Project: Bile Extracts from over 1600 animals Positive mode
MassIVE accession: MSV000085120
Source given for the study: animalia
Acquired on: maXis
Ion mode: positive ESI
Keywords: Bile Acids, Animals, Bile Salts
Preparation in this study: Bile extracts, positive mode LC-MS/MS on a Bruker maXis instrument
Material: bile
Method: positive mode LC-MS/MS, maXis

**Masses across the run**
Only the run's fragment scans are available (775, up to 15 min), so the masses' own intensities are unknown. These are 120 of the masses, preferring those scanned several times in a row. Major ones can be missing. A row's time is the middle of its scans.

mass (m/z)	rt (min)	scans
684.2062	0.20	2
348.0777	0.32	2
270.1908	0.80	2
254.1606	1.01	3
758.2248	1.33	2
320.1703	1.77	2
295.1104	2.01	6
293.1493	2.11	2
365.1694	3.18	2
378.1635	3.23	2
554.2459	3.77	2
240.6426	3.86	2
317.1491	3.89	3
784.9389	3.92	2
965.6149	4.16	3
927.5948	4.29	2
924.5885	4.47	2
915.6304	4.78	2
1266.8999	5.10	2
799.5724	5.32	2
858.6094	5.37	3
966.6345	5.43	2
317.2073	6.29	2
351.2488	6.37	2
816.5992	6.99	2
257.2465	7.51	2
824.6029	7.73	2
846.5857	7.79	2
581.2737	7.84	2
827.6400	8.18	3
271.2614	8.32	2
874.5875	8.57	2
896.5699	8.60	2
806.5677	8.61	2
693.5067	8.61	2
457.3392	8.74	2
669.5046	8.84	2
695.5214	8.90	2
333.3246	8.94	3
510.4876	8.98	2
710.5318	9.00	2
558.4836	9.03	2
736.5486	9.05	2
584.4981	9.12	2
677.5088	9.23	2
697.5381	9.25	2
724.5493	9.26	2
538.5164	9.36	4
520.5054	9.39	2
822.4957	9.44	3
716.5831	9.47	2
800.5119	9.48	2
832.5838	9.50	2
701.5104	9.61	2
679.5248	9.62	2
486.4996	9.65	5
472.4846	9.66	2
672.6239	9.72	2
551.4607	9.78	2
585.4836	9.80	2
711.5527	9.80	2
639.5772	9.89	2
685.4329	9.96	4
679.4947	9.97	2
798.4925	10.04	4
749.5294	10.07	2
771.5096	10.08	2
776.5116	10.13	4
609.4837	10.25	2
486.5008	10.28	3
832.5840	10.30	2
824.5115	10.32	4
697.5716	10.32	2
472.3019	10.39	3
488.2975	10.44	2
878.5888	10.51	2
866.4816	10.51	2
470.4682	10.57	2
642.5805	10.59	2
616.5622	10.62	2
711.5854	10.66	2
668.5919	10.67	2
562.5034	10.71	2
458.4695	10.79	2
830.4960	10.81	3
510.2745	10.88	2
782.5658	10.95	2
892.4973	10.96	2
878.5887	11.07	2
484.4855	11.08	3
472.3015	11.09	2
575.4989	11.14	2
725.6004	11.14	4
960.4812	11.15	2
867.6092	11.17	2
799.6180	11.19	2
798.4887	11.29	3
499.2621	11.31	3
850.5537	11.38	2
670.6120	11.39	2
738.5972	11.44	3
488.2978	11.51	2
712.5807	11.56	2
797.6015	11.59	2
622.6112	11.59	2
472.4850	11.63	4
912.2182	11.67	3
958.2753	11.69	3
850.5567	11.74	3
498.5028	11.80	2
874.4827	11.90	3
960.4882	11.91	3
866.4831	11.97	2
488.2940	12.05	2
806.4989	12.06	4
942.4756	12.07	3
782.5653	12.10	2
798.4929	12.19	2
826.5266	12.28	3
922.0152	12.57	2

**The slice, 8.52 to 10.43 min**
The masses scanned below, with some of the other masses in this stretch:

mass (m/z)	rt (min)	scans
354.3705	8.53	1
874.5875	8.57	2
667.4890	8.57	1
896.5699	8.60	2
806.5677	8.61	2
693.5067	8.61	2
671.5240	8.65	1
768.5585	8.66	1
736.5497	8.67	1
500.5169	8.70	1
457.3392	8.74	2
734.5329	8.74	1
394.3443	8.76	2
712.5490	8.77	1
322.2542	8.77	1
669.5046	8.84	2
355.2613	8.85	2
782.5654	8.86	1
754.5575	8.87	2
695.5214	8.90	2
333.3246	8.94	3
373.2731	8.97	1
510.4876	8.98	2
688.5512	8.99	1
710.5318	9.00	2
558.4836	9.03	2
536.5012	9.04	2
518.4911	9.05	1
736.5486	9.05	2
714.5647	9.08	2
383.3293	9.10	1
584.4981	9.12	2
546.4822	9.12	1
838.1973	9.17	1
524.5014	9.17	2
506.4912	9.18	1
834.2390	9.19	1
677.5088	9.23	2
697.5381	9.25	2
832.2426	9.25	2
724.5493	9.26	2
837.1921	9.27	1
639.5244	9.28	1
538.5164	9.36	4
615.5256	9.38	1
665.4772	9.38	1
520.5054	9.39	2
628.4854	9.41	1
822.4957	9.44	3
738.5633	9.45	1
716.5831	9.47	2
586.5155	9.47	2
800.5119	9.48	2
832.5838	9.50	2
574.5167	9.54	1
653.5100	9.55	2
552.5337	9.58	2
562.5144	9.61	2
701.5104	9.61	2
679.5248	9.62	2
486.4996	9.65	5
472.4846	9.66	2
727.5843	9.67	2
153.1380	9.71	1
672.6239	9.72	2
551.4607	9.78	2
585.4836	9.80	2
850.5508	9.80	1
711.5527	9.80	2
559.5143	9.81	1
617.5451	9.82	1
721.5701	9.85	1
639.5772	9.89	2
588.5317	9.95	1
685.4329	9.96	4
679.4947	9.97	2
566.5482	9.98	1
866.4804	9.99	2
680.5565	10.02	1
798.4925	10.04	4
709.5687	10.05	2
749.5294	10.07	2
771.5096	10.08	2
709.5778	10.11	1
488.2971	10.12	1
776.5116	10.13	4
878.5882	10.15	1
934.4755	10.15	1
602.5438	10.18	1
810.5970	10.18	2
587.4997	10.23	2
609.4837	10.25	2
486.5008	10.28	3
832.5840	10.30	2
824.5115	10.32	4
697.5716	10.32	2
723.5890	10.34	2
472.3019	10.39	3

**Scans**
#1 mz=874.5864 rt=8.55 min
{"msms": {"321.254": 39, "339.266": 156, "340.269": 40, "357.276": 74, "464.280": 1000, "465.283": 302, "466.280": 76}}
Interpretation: C50H84NO9S+; most likely C50H83NO9S as [M+H]+. No structure assigned. (p = 0.89). Class: Steroids and steroid derivatives.
Fragment ions: 339.266: C24H35O+; 357.276: C24H37O2+
Chance of each structure for C50H83NO9S [M+H]+: CC(CCC(=O)OC1CCC2(C)C(CCC3C2CC(O)C2(C)C(C(C)CCC(=O)NCCS(=O)(=O)O)CCC32)C1)C1CCC2C3C(O)CC4CC(O)CCC4(C)C3CCC12C, p=21%; CC(CCC(=O)OC1CCC2(C)C(C1)CC(O)C1C2CCC2(C)C(C(C)CCC(=O)NCCS(=O)(=O)O)CCC12)C1CCC2C3C(O)CC4CC(O)CCC4(C)C3CCC12C, p=15%; CC(CCC(=O)OC1CCC2(C)C(CCC3C2CC(O)C2(C)C(C(C)CCC(=O)NCCS(=O)(=O)O)CCC32)C1)C1CCC2C3CCC4CC(O)CCC4(C)C3CC(O)C12C (in silico), p=4%; CC(CCC(=O)OC1CC2CC(O)CCC2(C)C2CCC3(C)C(C(C)CCC(=O)NCCS(=O)(=O)O)CCC3C12)C1CCC2C3C(O)CC4CC(O)CCC4(C)C3CCC12C, p=3%; not listed, p=57%

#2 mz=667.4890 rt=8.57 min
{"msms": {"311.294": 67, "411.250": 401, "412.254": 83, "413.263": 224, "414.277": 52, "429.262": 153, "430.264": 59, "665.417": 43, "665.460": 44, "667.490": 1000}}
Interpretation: Ion formula probably C40H68NaO6+. (p = 0.54).
Fragment ions: 311.294: C20H39O2+; 411.250: C24H36NaO4+; 667.490: C40H68NaO6+ precursor

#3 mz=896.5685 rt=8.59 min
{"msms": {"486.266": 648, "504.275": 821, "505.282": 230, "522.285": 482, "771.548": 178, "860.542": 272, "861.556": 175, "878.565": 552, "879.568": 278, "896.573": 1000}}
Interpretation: Appears at about the same time as scan 1, and the two masses fit one molecule, C50H83NO9S, as [M+H]+ there and [M+Na]+ here. [M+Na]+ of C50H83NO9S; a weak lead is CC(CCC(=O)OC1CCC2(C)C(C1)CC(O)C1C2CCC2(C)C(C(C)CCC(=O)NCCS(=O)(=O)O)CCC12)C1CCC2C3C(O)CC4CC(O)CCC4(C)C3CCC12C or something close to it. (p = 0.51). Class: Steroids and steroid derivatives. This ion alone may not settle the call.
Fragment ions: 878.565: C50H81NNaO8S+; 896.573: C50H83NNaO9S+ precursor

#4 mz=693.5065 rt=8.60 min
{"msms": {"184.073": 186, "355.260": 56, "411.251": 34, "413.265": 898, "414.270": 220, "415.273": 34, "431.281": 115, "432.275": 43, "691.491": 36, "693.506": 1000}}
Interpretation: [M+Na]+ of C42H70O6; a weak lead is cholic acid-C18:2, CCCCCC=CCC=CCCCCCCCC(=O)OC1CCC2(C)C(C1)CC(O)C1C2CC(O)C2(C)C(C(C)CCC(=O)O)CCC12 or something close to it. (p = 0.53).
Fragment ions: 431.281: C26H39O5+; 693.506: C42H70NaO6+ precursor

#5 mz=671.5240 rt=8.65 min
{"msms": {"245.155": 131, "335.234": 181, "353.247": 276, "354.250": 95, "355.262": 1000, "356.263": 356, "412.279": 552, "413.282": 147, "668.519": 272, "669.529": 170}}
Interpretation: Elutes with scan 4, and the two masses fit one molecule, C42H70O6, as [M+Na]+ there and [M+H]+ here. Likely cholic acid-C18:2, CCCCCC=CCC=CCCCCCCCC(=O)OC1CCC2(C)C(C1)CC(O)C1C2CC(O)C2(C)C(C(C)CCC(=O)O)CCC12 or a close isomer (C42H70O6, [M+H]+). (p = 0.76). Class: Steroids and steroid derivatives.
Fragment ions: 245.155: C16H21O2+; 335.234: C24H31O+; 353.247: C24H33O2+; 355.262: C24H35O2+
Chance of each structure for C42H70O6 [M+H]+: cholic acid-C18:2, CCCCCC=CCC=CCCCCCCCC(=O)OC1CCC2(C)C(C1)CC(O)C1C2CC(O)C2(C)C(C(C)CCC(=O)O)CCC12, p=16%; not listed, p=84%

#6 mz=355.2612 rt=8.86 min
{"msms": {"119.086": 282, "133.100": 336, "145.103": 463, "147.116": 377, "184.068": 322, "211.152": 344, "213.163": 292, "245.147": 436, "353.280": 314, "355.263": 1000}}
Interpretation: Ion formula probably C24H35O2+.

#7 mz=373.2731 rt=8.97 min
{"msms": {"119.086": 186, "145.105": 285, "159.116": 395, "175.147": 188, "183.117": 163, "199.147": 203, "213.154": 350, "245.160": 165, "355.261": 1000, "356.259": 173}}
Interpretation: Ion formula C24H37O3+; adduct and structure open. (p = 0.99). Class: Steroids and steroid derivatives.
Fragment ions: 119.086: C9H11+; 159.116: C12H15+; 175.147: C13H19+; 183.117: C14H15+; 199.147: C15H19+; 355.261: C24H35O2+

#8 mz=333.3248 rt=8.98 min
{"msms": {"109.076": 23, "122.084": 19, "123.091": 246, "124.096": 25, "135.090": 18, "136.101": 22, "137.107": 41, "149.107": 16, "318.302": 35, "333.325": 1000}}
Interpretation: Ion formula C22H41N2+; adduct and structure open. (p = 0.99).
Fragment ions: 109.076: C6H9N2+; 123.091: C7H11N2+; 135.090: C8H11N2+; 137.107: C8H13N2+; 149.107: C9H13N2+; 333.325: C22H41N2+ precursor

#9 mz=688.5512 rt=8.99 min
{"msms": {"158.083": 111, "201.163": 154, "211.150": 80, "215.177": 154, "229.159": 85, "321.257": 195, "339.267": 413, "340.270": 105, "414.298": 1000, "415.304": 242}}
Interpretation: [M+H]+ of C42H73NO6; a weak lead is CCCCCCCCCCCCCCCC(=O)OC1CCC2(C)C(CCC3C2CC(O)C2(C)C(C(C)CCC(=O)NCC(=O)O)CCC32)C1 or something close to it. (p = 0.59).
Fragment ions: 201.163: C15H21+; 215.177: C16H23+; 229.159: C16H21O+; 321.257: C24H33+; 339.267: C24H35O+; 414.298: C26H40NO3+

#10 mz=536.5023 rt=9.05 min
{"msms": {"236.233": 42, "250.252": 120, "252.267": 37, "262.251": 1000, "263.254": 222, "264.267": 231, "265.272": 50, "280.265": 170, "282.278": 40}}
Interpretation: Tentatively the lipid Cer 34:2;O2 (C34H65NO3, [M+H]+). (p = 0.54).
Fragment ions: 250.252: C17H32N+; 262.251: C18H32N+; 264.267: C18H34N+; 280.265: C18H34NO+

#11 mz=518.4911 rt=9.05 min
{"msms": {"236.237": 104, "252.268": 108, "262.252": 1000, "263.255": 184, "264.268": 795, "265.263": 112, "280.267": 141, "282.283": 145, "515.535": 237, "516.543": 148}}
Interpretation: Cer 34:2;O2, C34H65NO3, [M+H-H2O]+; ceramide by its class-specific fragments. Only the total of carbons and double bonds is known.
Fragment ions: 236.237: C16H30N+; 252.268: C17H34N+; 262.252: C18H32N+; 264.268: C18H34N+

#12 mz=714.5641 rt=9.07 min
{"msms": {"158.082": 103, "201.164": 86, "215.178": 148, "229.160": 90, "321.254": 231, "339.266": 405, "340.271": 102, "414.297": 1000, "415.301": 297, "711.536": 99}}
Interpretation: C44H76NO6+; most likely C44H75NO6 as [M+H]+. No structure assigned. (p = 0.93). Class: Steroids and steroid derivatives.
Fragment ions: 158.082: C7H12NO3+; 201.164: C15H21+; 215.178: C16H23+; 229.160: C16H21O+; 321.254: C24H33+; 339.266: C24H35O+; 414.297: C26H40NO3+
Chance of each structure for C44H75NO6 [M+H]+: CCCCCCCCC=CCCCCCCCC(=O)OC1CCC2(C)C(CCC3C2CC(O)C2(C)C(C(C)CCC(=O)NCC(=O)O)CCC32)C1 (in silico), p=14%; not listed, p=86%

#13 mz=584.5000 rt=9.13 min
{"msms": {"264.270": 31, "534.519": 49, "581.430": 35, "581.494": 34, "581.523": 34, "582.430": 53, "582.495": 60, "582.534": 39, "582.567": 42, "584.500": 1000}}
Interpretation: Ion formula probably C38H66NO3+. This scan alone may not settle the call.

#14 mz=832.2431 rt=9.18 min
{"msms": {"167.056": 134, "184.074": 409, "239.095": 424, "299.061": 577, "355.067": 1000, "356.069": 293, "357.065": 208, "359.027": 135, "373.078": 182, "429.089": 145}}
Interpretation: Reads as siloxane background ion. (p = 0.95)

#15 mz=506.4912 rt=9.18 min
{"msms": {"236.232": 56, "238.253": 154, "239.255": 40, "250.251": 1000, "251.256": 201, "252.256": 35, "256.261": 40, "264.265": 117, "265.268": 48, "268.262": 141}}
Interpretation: C33H64NO2+; most likely C33H65NO3 as [M+H-H2O]+. No structure assigned. (p = 0.97).
Fragment ions: 238.253: C16H32N+; 250.251: C17H32N+; 264.265: C18H34N+; 268.262: C17H34NO+

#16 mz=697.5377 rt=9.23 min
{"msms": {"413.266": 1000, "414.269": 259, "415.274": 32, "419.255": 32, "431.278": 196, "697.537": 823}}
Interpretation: [M+Na]+ of C42H74O6; a weak lead is CCCCCCCCCCCCCCCCCC(=O)OC1CCC2(C)C(C1)CC(O)C1C2CC(O)C2(C)C(C(C)CCC(=O)O)CCC12 or something close to it. (p = 0.56).
Fragment ions: 413.266: C24H38NaO4+; 697.537: C42H74NaO6+ precursor

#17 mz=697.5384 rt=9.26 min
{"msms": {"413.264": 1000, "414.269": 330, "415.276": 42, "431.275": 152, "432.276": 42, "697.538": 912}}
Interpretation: [M+Na]+ of C42H74O6; a weak lead is CCCCCCCCCCCCCCCCCC(=O)OC1CCC2(C)C(C1)CC(O)C1C2CC(O)C2(C)C(C(C)CCC(=O)O)CCC12 or something close to it. (p = 0.56).
Fragment ions: 413.264: C24H38NaO4+; 415.276: C24H40NaO4+; 697.538: C42H74NaO6+ precursor

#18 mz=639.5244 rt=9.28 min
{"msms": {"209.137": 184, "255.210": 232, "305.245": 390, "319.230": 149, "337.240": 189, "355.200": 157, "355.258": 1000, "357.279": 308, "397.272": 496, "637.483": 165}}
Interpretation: Not annotated.

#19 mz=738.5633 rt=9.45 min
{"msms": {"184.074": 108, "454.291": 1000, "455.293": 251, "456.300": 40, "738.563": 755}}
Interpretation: [M+Na]+ of C44H77NO6; a weak lead is CCCCCCCCCCCCCCCCCC(=O)OC1CCC2(C)C(CCC3C2CC(O)C2(C)C(C(C)CCC(=O)NCC(=O)O)CCC32)C1 or something close to it. (p = 0.51). Class: Steroids and steroid derivatives.
Fragment ions: 454.291: C26H41NNaO4+; 738.563: C44H77NNaO6+ precursor
Chance of each structure for C44H77NO6 [M+Na]+: CCCCCCCCCCCCCCCCCC(=O)OC1CCC2(C)C(CCC3C2CC(O)C2(C)C(C(C)CCC(=O)NCC(=O)O)CCC32)C1, p=35%; CCCCCCCCCCCCCCCCCC(=O)OC1CCC2(C)C(C1)CC(O)C1C2CCC2(C)C(C(C)CCC(=O)NCC(=O)O)CCC12 (in silico), p=6%; not listed, p=59%

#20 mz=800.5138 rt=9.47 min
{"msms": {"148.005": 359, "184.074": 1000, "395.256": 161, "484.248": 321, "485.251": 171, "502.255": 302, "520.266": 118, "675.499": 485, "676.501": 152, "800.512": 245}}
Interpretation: Ion formula probably C44H76NNaO8P+. (p = 0.88) Class: Glycerophospholipids. This ion alone may not settle the call.

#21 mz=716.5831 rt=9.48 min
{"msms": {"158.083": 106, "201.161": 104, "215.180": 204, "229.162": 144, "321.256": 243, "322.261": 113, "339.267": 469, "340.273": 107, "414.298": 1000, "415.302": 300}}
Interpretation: Elutes with scan 19, and the two masses fit one molecule, C44H77NO6, as [M+Na]+ there and [M+H]+ here. That would make the ion C44H78NO6+.
Fragment ions: 215.180: C16H23+; 321.256: C24H33+; 339.267: C24H35O+; 414.298: C26H40NO3+
Chance of each structure for C44H77NO6 [M+H]+: CCCCCCCCCCCCCCCCCC(=O)OC1CCC2(C)C(CCC3C2CC(O)C2(C)C(C(C)CCC(=O)NCC(=O)O)CCC32)C1, p=48%; not listed, p=52%

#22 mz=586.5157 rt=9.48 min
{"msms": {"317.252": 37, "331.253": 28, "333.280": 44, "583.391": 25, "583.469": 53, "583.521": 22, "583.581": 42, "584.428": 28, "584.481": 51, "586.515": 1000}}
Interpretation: Ion formula C36H69NNaO3+; adduct and structure open. This ion alone may not settle the call.

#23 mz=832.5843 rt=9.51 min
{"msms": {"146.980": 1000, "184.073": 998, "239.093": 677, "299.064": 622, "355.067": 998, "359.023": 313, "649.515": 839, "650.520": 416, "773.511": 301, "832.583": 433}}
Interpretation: Ion formula probably C48H83NO8P+. (p = 0.79). Class: Glycerophospholipids.
Fragment ions: 773.511: C45H74O8P+; 832.583: C48H83NO8P+ precursor

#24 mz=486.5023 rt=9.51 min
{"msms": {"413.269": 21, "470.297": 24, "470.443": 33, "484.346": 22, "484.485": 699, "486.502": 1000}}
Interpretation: Candidate ion formulas, none certain: C34H64N+, score 0.49.

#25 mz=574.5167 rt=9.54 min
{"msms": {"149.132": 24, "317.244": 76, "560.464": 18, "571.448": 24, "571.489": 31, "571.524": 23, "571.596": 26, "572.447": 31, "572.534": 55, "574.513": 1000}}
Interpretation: Ion formula C35H69NNaO3+; adduct and structure open. This ion alone may not settle the call.

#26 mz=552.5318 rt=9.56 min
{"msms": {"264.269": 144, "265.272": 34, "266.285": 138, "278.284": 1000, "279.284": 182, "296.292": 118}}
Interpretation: C35H70NO3+; most likely C35H69NO3 as [M+H]+. No structure assigned. (p = 1.00). Class: Sphingolipids.
Fragment ions: 264.269: C18H34N+; 266.285: C18H36N+; 278.284: C19H36N+; 296.292: C19H38NO+

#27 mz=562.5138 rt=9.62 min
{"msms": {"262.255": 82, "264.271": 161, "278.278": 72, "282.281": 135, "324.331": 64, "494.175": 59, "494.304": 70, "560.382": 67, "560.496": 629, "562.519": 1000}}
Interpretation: Ion formula probably C36H68NO3+. This scan alone may not settle the call.

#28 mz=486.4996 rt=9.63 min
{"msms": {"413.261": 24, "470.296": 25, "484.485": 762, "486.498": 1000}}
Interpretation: Candidate ion formulas, none certain: C34H64N+, score 0.37.

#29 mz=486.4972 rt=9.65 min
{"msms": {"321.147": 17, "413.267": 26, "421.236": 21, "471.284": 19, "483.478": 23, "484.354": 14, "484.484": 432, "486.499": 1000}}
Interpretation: Candidate ion formulas, none certain: C34H64N+, score 0.10.

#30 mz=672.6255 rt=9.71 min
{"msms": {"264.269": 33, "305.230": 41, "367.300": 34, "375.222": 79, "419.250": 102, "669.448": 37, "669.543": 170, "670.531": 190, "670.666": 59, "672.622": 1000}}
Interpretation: Ion formula C42H83NNaO3+; adduct and structure open. This ion alone may not settle the call.

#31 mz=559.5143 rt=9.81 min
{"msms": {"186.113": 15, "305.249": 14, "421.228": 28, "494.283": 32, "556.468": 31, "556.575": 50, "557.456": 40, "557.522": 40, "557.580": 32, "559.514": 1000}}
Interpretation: Reads as inorganic or metal-containing ion. This scan alone may not settle the call. (p = 0.66)

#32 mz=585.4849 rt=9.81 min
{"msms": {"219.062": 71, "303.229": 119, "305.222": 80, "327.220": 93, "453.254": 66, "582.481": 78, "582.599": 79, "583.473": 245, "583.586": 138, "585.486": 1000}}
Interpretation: Ion formula probably C38H65O4+. This ion alone may not settle the call.

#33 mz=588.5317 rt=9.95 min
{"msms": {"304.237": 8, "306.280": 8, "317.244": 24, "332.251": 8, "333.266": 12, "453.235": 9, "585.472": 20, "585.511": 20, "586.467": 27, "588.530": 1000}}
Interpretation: Ion formula C36H71NNaO3+; adduct and structure open. This ion alone may not settle the call.

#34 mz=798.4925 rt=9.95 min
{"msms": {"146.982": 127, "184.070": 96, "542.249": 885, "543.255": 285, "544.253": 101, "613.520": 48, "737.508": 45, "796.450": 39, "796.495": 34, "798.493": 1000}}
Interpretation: Ion formula probably C44H74NNaO8P+. This ion alone may not settle the call.

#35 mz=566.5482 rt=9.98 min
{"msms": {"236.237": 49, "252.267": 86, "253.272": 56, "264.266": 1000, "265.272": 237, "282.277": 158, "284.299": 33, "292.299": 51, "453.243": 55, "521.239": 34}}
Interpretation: Lipid: Cer 18:1;O2/18:0 (C36H71NO3, [M+H]+).
Fragment ions: 236.237: C16H30N+; 252.267: C17H34N+; 264.266: C18H34N+; 282.277: C18H36NO+; 292.299: C20H38N+

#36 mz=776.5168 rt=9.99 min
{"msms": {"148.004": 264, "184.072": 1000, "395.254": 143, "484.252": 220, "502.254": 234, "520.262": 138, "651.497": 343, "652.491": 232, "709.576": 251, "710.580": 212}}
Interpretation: C44H75NO8P+; most likely C44H76NO9P as [M+H-H2O]+. No structure assigned. (p = 0.76).
Fragment ions: 184.072: C5H15NO4P+; 502.254: C24H41NO8P+

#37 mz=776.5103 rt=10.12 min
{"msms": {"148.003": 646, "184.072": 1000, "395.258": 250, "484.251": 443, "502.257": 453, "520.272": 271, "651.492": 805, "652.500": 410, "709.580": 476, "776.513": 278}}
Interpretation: Ion formula probably C44H75NO8P+. This scan alone may not settle the call. (p = 0.68).
Fragment ions: 184.072: C5H15NO4P+; 502.257: C24H41NO8P+; 652.500: C38H71NO5P+; 776.513: C44H75NO8P+ precursor

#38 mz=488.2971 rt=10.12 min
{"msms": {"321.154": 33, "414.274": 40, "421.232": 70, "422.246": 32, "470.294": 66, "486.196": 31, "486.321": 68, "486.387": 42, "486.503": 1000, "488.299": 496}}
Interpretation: Ion formula probably C26H43NNaO6+. Much of the strong signal is not assigned to this ion.

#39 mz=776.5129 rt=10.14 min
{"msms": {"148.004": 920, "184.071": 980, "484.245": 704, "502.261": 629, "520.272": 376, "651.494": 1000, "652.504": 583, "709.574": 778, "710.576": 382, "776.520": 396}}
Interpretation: Ion formula probably C44H75NO8P+. This scan alone may not settle the call. (p = 0.70).
Fragment ions: 184.071: C5H15NO4P+; 484.245: C24H39NO7P+; 652.504: C38H71NO5P+; 776.520: C44H75NO8P+ precursor

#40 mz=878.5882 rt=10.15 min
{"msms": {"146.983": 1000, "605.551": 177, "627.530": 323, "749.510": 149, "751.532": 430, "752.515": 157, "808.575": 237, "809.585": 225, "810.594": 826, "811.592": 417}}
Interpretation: Ion formula probably C47H86NNaO10P+. This ion alone may not settle the call. (p = 0.74).
Fragment ions: 146.983: C4H4O4P+

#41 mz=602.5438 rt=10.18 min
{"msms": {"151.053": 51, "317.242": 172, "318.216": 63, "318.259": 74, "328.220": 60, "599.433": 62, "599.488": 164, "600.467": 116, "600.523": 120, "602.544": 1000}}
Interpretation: Ion formula probably C37H73NNaO3+. This ion alone may not settle the call.

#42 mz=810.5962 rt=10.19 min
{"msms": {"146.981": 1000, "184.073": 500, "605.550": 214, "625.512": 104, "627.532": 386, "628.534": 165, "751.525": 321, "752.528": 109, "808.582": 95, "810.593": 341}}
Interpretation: Ion formula C44H86NNaO8P+; adduct and structure open. (p = 0.95). Class: Glycerophospholipids.
Fragment ions: 146.981: C2H5NaO4P+; 751.525: C41H77NaO8P+; 810.593: C44H86NNaO8P+ precursor

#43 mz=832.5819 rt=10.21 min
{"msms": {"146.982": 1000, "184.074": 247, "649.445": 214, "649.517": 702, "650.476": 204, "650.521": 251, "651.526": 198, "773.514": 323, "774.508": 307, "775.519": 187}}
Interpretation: Ion formula probably C46H84NNaO8P+. (p = 0.56).
Fragment ions: 146.982: C2H5NaO4P+; 773.514: C43H75NaO8P+; 774.508: C42H74NNaO8P+; 775.519: C43H77NaO8P+

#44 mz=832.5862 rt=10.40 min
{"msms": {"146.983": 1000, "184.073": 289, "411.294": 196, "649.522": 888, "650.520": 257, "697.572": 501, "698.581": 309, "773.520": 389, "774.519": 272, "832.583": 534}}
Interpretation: Tentatively the lipid PC O-38:5;O (C46H84NO8P, [M+Na]+). This scan alone may not settle the call. (p = 0.66)

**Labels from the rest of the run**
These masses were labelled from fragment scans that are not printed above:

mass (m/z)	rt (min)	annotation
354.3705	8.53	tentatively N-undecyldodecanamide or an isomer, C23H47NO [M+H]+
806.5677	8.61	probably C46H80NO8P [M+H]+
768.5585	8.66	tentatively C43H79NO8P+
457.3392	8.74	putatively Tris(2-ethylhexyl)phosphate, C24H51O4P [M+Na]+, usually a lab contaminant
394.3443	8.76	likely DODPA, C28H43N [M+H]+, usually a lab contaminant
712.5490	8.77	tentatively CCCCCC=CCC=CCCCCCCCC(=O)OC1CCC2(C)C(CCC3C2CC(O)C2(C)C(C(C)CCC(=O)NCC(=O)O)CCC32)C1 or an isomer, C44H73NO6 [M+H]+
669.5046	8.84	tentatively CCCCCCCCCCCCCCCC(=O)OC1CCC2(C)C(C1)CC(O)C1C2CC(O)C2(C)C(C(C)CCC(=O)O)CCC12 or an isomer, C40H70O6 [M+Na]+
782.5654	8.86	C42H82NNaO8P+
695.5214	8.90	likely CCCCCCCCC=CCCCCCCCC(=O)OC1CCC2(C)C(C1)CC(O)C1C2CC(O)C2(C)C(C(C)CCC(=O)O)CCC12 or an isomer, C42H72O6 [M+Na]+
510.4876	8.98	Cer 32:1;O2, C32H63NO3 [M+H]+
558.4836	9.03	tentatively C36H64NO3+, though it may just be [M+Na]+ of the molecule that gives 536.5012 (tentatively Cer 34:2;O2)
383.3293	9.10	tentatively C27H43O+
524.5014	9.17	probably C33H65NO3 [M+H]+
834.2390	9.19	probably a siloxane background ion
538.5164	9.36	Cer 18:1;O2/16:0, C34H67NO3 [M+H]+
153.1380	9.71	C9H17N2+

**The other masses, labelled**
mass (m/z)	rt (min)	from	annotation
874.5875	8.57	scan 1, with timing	probably [M+H]+ of the molecule that gives 896.5699 (C50H83NO9S)
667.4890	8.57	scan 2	tentatively C40H68NaO6+
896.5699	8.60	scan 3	tentatively CC(CCC(=O)OC1CCC2(C)C(C1)CC(O)C1C2CCC2(C)C(C(C)CCC(=O)NCCS(=O)(=O)O)CCC12)C1CCC2C3C(O)CC4CC(O)CCC4(C)C3CCC12C or an isomer, C50H83NO9S [M+Na]+
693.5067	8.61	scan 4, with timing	probably [M+Na]+ of the molecule that gives 671.5240 (likely cholic acid-C18:2 or an isomer)
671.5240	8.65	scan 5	likely cholic acid-C18:2 or an isomer, C42H70O6 [M+H]+
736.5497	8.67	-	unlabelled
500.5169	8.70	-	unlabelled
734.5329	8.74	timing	probably [M+Na]+ of the molecule that gives 712.5490 (C44H73NO6)
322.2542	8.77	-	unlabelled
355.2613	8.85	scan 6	tentatively C24H35O2+
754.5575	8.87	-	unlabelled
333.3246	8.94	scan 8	C22H41N2+
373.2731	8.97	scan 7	C24H37O3+
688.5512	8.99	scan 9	tentatively CCCCCCCCCCCCCCCC(=O)OC1CCC2(C)C(CCC3C2CC(O)C2(C)C(C(C)CCC(=O)NCC(=O)O)CCC32)C1 or an isomer, C42H73NO6 [M+H]+
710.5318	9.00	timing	probably [M+Na]+ of the molecule that gives 688.5512 (C42H73NO6)
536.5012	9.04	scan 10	tentatively Cer 34:2;O2, C34H65NO3 [M+H]+
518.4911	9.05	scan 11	Cer 34:2;O2, C34H65NO3 [M+H-H2O]+
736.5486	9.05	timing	probably [M+Na]+ of the molecule that gives 714.5647 (C44H75NO6)
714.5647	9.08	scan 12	probably C44H75NO6 [M+H]+
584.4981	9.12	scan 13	tentatively C38H66NO3+
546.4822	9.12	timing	probably [M+Na]+ of the molecule that gives 524.5014 (C33H65NO3)
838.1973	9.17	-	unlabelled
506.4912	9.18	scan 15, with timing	probably [M+H-H2O]+ of the molecule that gives 524.5014 (C33H65NO3)
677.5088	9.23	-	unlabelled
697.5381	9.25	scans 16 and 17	tentatively CCCCCCCCCCCCCCCCCC(=O)OC1CCC2(C)C(C1)CC(O)C1C2CC(O)C2(C)C(C(C)CCC(=O)O)CCC12 or an isomer, C42H74O6 [M+Na]+
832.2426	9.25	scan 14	probably a siloxane background ion
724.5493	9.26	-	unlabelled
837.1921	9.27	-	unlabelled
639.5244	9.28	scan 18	unlabelled
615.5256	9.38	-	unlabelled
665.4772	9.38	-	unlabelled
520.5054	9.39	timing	probably [M+H-H2O]+ of the molecule that gives 538.5164 (Cer 18:1;O2/16:0)
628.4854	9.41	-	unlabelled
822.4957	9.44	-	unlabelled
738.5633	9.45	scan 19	tentatively CCCCCCCCCCCCCCCCCC(=O)OC1CCC2(C)C(CCC3C2CC(O)C2(C)C(C(C)CCC(=O)NCC(=O)O)CCC32)C1 or an isomer, C44H77NO6 [M+Na]+
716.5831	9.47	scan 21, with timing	probably [M+H]+ of the molecule that gives 738.5633 (C44H77NO6)
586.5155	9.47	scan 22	probably C36H69NNaO3+
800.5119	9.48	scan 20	tentatively C44H76NNaO8P+
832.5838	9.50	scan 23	tentatively C48H83NO8P+
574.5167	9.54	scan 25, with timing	probably [M+Na]+ of the molecule that gives 552.5337 (C35H69NO3)
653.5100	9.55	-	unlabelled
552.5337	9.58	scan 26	probably C35H69NO3 [M+H]+
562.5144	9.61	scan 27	tentatively C36H68NO3+
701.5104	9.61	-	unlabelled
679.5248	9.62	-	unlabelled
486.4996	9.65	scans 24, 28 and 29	unlabelled
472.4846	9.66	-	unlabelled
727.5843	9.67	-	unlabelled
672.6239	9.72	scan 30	probably C42H83NNaO3+
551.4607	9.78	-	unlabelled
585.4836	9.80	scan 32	tentatively C38H65O4+
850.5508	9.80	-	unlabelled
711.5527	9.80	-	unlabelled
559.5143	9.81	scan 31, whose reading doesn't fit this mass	unlabelled
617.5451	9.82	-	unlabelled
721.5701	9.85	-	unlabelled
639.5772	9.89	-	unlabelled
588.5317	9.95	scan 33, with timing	probably [M+Na]+ of the molecule that gives 566.5482 (Cer 18:1;O2/18:0)
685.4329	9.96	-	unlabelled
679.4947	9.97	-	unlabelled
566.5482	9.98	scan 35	Cer 18:1;O2/18:0, C36H71NO3 [M+H]+
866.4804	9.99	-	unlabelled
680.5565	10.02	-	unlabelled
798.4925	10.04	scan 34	tentatively C44H74NNaO8P+
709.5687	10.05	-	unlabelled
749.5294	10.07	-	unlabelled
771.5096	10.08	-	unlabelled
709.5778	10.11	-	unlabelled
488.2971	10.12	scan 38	tentatively C26H43NNaO6+ (the spectrum may be mixed)
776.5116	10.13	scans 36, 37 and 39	probably C44H76NO9P [M+H-H2O]+
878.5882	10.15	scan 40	tentatively C47H86NNaO10P+
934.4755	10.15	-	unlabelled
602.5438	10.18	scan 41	tentatively C37H73NNaO3+
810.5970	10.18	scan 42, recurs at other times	C44H86NNaO8P+ (perhaps background, or a peak's tail)
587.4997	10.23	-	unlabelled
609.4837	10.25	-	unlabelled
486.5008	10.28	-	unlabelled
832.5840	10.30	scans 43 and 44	tentatively PC O-38:5;O, C46H84NO8P [M+Na]+
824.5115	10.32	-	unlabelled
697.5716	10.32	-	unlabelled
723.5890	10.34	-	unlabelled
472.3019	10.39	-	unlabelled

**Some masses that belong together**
- At 8.60 min, 2 masses probably come from one molecule, tentatively CC(CCC(=O)OC1CCC2(C)C(C1)CC(O)C1C2CCC2(C)C(C(C)CCC(=O)NCCS(=O)(=O)O)CCC12)C1CCC2C3C(O)CC4CC(O)CCC4(C)C3CCC12C or an isomer (C50H83NO9S): 896.5699 [M+Na]+ and 874.5875 [M+H]+.
- At 8.65 min, 2 masses probably come from one molecule, likely cholic acid-C18:2 or an isomer (C42H70O6): 671.5240 [M+H]+ and 693.5067 [M+Na]+.
- At 8.77 min, 2 masses probably come from one molecule, tentatively CCCCCC=CCC=CCCCCCCCC(=O)OC1CCC2(C)C(CCC3C2CC(O)C2(C)C(C(C)CCC(=O)NCC(=O)O)CCC32)C1 or an isomer (C44H73NO6): 712.5490 [M+H]+ and 734.5329 [M+Na]+.
- At 8.99 min, 2 masses probably come from one molecule, tentatively CCCCCCCCCCCCCCCC(=O)OC1CCC2(C)C(CCC3C2CC(O)C2(C)C(C(C)CCC(=O)NCC(=O)O)CCC32)C1 or an isomer (C42H73NO6): 688.5512 [M+H]+ and 710.5318 [M+Na]+.
- At 9.08 min, 2 masses probably come from one molecule, C44H75NO6: 714.5647 [M+H]+ and 736.5486 [M+Na]+.
- At 9.17 min, 3 masses probably come from one molecule, C33H65NO3: 524.5014 [M+H]+, 546.4822 [M+Na]+ and 506.4912 [M+H-H2O]+.
- At 9.36 min, 2 masses probably come from one molecule, Cer 18:1;O2/16:0 (C34H67NO3): 538.5164 [M+H]+ and 520.5054 [M+H-H2O]+.
- At 9.45 min, 2 masses probably come from one molecule, tentatively CCCCCCCCCCCCCCCCCC(=O)OC1CCC2(C)C(CCC3C2CC(O)C2(C)C(C(C)CCC(=O)NCC(=O)O)CCC32)C1 or an isomer (C44H77NO6): 738.5633 [M+Na]+ and 716.5831 [M+H]+.
- At 9.58 min, 2 masses probably come from one molecule, C35H69NO3: 552.5337 [M+H]+ and 574.5167 [M+Na]+.
- At 9.98 min, 2 masses probably come from one molecule, Cer 18:1;O2/18:0 (C36H71NO3): 566.5482 [M+H]+ and 588.5317 [M+Na]+.